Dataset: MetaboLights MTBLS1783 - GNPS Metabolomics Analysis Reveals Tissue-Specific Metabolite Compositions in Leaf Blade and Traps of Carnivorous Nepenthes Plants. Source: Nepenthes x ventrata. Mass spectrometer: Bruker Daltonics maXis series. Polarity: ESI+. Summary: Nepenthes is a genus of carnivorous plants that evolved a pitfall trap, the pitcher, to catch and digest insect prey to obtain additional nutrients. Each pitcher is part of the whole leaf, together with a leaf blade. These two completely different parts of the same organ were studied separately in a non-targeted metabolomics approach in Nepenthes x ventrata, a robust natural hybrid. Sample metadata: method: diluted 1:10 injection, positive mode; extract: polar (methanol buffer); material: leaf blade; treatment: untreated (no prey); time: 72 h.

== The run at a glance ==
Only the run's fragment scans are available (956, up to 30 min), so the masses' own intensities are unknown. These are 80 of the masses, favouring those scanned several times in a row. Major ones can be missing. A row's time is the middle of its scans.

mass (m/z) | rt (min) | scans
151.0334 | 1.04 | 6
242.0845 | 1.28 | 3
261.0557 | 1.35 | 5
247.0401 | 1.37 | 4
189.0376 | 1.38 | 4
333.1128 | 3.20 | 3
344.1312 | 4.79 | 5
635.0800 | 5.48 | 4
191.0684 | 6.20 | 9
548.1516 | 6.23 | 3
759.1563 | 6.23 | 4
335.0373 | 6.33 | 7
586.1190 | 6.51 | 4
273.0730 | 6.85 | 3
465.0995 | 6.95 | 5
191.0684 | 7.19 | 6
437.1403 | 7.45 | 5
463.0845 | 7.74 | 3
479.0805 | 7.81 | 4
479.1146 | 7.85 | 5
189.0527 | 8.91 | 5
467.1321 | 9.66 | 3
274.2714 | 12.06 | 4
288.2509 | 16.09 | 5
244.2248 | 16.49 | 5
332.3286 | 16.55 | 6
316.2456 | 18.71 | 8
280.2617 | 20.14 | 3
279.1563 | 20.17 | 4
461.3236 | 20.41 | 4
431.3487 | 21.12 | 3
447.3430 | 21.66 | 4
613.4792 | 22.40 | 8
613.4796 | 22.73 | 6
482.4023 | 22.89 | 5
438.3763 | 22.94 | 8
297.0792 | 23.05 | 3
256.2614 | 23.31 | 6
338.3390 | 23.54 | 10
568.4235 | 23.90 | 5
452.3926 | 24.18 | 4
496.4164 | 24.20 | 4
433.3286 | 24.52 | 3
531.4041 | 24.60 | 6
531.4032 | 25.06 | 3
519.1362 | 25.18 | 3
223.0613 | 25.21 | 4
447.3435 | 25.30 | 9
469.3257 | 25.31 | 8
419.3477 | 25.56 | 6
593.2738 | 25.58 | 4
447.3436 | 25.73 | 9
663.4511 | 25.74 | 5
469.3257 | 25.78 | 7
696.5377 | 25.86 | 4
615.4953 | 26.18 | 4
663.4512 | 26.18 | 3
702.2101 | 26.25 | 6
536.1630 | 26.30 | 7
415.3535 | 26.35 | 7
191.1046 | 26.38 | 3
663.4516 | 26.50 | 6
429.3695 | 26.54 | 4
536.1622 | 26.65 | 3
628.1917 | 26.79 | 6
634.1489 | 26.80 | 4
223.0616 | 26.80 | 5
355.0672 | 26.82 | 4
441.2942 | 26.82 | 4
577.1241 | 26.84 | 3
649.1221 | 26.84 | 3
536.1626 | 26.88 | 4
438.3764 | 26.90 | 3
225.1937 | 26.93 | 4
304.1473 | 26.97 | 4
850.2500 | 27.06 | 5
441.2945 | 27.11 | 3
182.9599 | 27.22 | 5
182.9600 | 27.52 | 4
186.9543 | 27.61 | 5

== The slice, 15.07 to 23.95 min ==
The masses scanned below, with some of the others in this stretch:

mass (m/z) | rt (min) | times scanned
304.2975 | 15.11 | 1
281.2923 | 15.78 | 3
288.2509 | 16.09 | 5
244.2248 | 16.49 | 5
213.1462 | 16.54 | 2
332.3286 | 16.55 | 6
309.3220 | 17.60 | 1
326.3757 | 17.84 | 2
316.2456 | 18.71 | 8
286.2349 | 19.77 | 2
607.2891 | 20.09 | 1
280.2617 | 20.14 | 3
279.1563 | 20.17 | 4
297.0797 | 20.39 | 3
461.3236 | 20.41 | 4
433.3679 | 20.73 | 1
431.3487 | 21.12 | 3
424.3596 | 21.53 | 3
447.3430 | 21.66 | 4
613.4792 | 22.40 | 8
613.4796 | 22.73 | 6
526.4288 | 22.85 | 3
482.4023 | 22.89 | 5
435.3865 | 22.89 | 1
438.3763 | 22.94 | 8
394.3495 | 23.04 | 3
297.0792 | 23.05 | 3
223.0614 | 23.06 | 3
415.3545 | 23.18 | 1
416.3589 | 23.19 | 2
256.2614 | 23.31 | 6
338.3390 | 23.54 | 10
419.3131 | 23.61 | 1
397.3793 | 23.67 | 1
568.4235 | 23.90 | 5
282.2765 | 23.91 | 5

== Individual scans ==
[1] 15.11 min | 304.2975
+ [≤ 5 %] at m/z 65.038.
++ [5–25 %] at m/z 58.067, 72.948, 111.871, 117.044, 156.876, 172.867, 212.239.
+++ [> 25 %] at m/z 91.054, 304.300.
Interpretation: Best ion formula, uncertain: C21H38N+. This scan alone may not settle the call.
Assigned peaks: 65.038 C5H5+; 91.054 C7H7+; 304.300 C21H38N+ precursor

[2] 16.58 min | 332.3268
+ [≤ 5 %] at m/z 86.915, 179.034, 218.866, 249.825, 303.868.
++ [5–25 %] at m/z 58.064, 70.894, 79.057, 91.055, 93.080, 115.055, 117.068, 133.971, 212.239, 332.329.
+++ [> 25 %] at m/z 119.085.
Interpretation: Low-mass fragments fit 119.085 C9H11+, 115.055 C9H7+, 91.055 C7H7+. Often a marker: 91.055 (benzyl or tropylium); isomers are possible. No confident formula. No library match.

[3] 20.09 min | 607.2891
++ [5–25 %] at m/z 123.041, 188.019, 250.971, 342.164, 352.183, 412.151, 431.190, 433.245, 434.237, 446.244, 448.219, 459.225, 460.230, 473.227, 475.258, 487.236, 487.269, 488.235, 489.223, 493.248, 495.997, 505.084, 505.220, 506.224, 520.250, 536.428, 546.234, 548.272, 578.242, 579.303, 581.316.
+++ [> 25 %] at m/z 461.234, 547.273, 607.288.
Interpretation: Best ion formula, uncertain: C36H39N4O5+.
Assigned peaks: 412.151 C26H22NO4+; 448.219 C26H30N3O4+; 459.225 C28H31N2O4+; 461.234 C30H29N4O+; 473.227 C28H31N3O4+•; 475.258 C29H35N2O4+; 487.269 C29H35N4O3+; 488.235 C32H30N3O2+; 493.248 C32H33N2O3+; 505.220 C31H29N4O3+; 506.224 C35H28N3O+; 520.250 C34H34NO4+ (C2H5N3O lost); 546.234 C34H32N3O4+ (C2H7NO lost); 547.273 C34H35N4O3+ (C2H4O2 lost); 607.288 C36H39N4O5+ precursor

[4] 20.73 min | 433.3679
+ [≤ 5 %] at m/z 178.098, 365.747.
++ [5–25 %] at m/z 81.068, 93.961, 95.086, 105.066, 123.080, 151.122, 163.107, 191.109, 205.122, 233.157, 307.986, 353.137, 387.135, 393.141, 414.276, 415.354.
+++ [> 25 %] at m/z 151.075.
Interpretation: Best ion formula, uncertain: C28H49O3+.
Structure candidates for C28H48O3 [M+H]+, most likely first: 13'-Hydroxy-gamma-tocopherol, Cc1c(O)cc2c(c1C)OC(C)(CCCC(C)CCCC(C)CCCC(C)CO)CC2 10%; none of these 90%
Assigned peaks: 95.086 C7H11+; 123.080 C8H11O+; 151.075 C9H11O2+; 205.122 C13H17O2+; 415.354 C28H47O2+ (H2O lost)

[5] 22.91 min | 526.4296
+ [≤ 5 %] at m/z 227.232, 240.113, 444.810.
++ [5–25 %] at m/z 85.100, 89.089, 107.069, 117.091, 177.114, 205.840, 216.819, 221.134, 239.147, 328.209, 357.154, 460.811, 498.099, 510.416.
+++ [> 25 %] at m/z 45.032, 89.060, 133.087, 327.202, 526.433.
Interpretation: C27H60NO8+; most likely C27H56O8 as [M+NH4]+. No structure assigned.
Structure candidates for C27H56O8 [M+NH4]+, most likely first: CCCCCCCCCCCC(C)OCCOCCOCCOCCOCCOCCOCCO (in silico) 7%; CCCCCCCCCCCCCOCCOCCOCCOCCOCCOCCOCCO 7%; none of these 86%
Assigned peaks: 45.032 C2H5O+; 85.100 C6H13+; 107.069 C4H11O3+; 117.091 C6H13O2+; 239.147 C10H23O6+; 327.202 C14H31O8+; 526.433 C27H60NO8+ precursor

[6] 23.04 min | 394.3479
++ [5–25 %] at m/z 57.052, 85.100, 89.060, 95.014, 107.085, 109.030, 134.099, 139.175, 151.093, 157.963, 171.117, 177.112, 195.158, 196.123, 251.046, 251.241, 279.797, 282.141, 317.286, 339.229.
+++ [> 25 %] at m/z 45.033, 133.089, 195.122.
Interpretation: C21H48NO5+; most likely C21H44O5 as [M+NH4]+. No structure assigned. This scan alone may not settle the call.
Structure candidates for C21H44O5 [M+NH4]+, most likely first: 2-[2-[2-(2-tridecoxyethoxy)ethoxy]ethoxy]ethanol, CCCCCCCCCCCCCOCCOCCOCCOCCO 12%; 2-[2-[2-(2-tridecan-7-yloxyethoxy)ethoxy]ethoxy]ethanol, CCCCCCC(CCCCCC)OCCOCCOCCOCCO 6%; CCCCCCCCCCCC(C)OCCOCCOCCOCCO (in silico) 4%; none of these 78%
Assigned peaks: 45.033 C2H5O+; 85.100 C6H13+; 107.085 C8H11+; 195.122 C8H19O5+

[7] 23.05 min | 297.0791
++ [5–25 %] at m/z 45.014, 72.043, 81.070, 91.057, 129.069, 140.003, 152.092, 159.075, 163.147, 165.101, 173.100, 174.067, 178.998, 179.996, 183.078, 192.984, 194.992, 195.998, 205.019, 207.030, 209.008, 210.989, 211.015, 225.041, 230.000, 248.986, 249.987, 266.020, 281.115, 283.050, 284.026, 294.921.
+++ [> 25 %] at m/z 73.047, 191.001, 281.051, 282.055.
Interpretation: Likely siloxane background ion.

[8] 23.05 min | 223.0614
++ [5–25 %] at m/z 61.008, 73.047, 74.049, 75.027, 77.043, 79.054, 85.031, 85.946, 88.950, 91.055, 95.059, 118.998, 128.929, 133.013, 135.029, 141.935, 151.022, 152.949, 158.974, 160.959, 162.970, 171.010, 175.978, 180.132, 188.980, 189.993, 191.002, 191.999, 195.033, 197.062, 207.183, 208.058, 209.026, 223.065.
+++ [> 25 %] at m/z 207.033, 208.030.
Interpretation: Mass differences fit C6H10O5 to 61.008. Low-mass fragments fit 91.055 C7H7+, 79.054 C6H7+. No confident formula. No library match.

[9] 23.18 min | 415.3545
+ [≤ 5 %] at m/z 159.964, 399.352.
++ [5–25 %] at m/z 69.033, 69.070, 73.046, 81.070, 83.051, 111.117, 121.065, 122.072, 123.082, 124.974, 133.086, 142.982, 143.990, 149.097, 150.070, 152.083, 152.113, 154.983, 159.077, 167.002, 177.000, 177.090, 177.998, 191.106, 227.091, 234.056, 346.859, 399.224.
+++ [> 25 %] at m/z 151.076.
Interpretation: Best ion formula, uncertain: C28H47O2+.

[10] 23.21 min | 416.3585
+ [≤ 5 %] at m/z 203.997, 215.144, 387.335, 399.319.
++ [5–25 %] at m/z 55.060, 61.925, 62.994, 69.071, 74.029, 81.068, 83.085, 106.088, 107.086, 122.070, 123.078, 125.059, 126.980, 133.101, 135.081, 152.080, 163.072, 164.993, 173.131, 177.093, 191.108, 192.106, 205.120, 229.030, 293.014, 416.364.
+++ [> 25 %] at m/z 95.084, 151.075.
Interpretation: Best ion formula, uncertain: C28H47O2+. The selected precursor is its M+1 isotope peak.

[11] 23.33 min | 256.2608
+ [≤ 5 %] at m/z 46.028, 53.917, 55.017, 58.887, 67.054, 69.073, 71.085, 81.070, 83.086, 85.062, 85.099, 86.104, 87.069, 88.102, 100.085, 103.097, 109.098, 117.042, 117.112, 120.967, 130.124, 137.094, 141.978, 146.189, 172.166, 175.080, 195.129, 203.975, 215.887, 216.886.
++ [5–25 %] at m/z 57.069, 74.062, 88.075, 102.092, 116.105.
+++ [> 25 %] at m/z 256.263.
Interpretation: Tentatively Palmitamide, CCCCCCCCCCCCCCCC(N)=O or a related isomer (C16H33NO, [M+H]+).

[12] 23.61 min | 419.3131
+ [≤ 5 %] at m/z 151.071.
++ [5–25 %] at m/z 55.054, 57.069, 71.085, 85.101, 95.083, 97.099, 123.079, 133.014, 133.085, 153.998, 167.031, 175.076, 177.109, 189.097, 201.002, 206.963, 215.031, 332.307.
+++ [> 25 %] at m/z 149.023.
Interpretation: C26H43O4+; most likely C26H42O4 as [M+H]+. No structure assigned. Class: Benzene and substituted derivatives.
Assigned peaks: 55.054 C4H7+; 57.069 C4H9+; 71.085 C5H11+; 85.101 C6H13+; 123.079 C8H11O+; 149.023 C8H5O3+; 175.076 C11H11O2+; 332.307 C23H40O+•

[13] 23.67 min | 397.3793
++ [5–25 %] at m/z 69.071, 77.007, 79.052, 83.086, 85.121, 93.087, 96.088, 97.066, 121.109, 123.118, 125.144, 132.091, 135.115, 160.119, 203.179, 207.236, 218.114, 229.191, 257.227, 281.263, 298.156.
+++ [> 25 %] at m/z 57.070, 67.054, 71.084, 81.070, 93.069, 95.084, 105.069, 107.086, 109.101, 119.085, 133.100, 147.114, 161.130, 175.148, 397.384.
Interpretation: Ion formula C29H49+; adduct and structure open. This scan alone may not settle the call.
Assigned peaks: 57.070 C4H9+; 67.054 C5H7+; 71.084 C5H11+; 81.070 C6H9+; 83.086 C6H11+; 93.069 C7H9+; 95.084 C7H11+; 105.069 C8H9+; 107.086 C8H11+; 109.101 C8H13+; 119.085 C9H11+; 123.118 C9H15+; 133.100 C10H13+; 175.148 C13H19+; 203.179 C15H23+; 257.227 C19H29+; 397.384 C29H49+ precursor

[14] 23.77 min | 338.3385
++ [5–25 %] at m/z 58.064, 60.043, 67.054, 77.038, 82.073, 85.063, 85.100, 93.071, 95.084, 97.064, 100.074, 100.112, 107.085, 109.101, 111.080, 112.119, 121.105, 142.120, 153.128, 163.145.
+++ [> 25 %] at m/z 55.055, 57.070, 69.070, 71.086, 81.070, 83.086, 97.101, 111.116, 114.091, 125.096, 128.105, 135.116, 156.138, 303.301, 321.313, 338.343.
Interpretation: Tentative: FA 22:1 amide (C22H43NO, [M+H]+). The chain is known only by its carbons and double bonds.
Assigned peaks: 55.055 C4H7+; 57.070 C4H9+; 67.054 C5H7+; 69.070 C5H9+; 71.086 C5H11+; 81.070 C6H9+; 83.086 C6H11+; 85.100 C6H13+; 93.071 C7H9+; 95.084 C7H11+; 97.064 C6H9O+; 97.101 C7H13+; 100.074 C5H10NO+; 107.085 C8H11+; 109.101 C8H13+; 111.080 C7H11O+; 111.116 C8H15+; 114.091 C6H12NO+; 125.096 C8H13O+; 135.116 C10H15+; 156.138 C9H18NO+; 321.313 C22H41O+ (NH3 lost); 338.343 C22H44NO+ precursor

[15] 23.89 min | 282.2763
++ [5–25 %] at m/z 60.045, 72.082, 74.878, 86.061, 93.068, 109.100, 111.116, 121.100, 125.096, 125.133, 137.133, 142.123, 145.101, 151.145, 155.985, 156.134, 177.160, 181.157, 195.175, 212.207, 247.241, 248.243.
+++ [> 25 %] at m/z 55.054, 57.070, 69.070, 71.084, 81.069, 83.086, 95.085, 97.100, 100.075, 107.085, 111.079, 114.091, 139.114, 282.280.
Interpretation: Tentatively the lipid FA 18:1 amide (C18H35NO, [M+H]+).
Assigned peaks: 55.054 C4H7+; 57.070 C4H9+; 60.045 C2H6NO+; 69.070 C5H9+; 81.069 C6H9+; 83.086 C6H11+; 86.061 C4H8NO+; 95.085 C7H11+; 97.100 C7H13+; 100.075 C5H10NO+; 107.085 C8H11+; 109.100 C8H13+; 111.079 C7H11O+; 111.116 C8H15+; 114.091 C6H12NO+; 121.100 C9H13+; 125.096 C8H13O+; 125.133 C9H17+; 137.133 C10H17+; 142.123 C8H16NO+; 181.157 C12H21O+; 195.175 C13H23O+ (C5H13N lost); 247.241 C18H31+ (H2O + NH3 lost); 282.280 C18H36NO+ precursor

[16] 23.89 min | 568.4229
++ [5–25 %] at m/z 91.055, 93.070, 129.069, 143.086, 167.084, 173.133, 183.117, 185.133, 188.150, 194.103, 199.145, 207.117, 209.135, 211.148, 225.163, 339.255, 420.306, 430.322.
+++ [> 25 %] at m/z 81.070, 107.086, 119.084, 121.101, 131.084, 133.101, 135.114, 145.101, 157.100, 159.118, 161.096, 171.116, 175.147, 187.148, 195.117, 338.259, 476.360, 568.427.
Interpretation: Low-mass fragments fit 173.133 C13H17+, 145.101 C11H13+, 143.086 C11H11+, 133.101 C10H13+, 129.069 C10H9+, 121.101 C9H13+, 107.086 C8H11+, 93.070 C7H9+, 91.055 C7H7+, 81.070 C6H9+. Often a marker: 91.055 (benzyl or tropylium); isomers are possible. No confident formula. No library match.

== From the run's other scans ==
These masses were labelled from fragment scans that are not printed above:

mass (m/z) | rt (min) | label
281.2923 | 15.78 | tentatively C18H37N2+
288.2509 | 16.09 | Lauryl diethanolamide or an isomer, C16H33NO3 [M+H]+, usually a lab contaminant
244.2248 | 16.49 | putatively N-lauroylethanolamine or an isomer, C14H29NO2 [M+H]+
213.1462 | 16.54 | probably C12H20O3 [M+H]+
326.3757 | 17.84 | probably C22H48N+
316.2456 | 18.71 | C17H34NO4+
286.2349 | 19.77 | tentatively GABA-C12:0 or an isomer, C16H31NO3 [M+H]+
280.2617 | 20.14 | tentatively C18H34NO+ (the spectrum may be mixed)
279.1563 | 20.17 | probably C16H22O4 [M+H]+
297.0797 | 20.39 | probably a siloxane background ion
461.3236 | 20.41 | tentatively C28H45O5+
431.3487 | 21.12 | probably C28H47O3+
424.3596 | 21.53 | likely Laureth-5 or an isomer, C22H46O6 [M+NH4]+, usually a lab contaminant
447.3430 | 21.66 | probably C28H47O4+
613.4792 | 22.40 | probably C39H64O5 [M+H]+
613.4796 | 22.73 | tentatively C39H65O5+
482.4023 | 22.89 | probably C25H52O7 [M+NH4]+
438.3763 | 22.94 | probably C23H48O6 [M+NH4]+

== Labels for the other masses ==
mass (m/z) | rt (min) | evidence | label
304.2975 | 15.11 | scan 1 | tentatively C21H38N+
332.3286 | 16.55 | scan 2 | unknown
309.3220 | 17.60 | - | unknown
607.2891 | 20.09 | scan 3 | tentatively C36H39N4O5+
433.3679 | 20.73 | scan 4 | tentatively C28H49O3+
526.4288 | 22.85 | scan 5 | probably C27H56O8 [M+NH4]+
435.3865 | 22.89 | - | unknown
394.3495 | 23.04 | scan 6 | probably C21H44O5 [M+NH4]+
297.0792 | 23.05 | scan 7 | probably a siloxane background ion
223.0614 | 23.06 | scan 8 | unknown
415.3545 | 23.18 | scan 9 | tentatively C28H47O2+
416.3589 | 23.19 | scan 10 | perhaps an isotope peak of C28H47O2+
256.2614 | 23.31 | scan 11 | tentatively Palmitamide or an isomer, C16H33NO [M+H]+, usually a lab contaminant
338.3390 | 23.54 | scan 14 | tentatively FA 22:1 amide or an isomer, C22H43NO [M+H]+, usually a lab contaminant
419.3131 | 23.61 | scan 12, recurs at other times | probably C26H42O4 [M+H]+ (perhaps background, or a peak's tail)
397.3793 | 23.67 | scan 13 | probably C29H49+
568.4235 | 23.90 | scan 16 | unknown
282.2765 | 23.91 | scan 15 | tentatively FA 18:1 amide, C18H35NO [M+H]+, usually a lab contaminant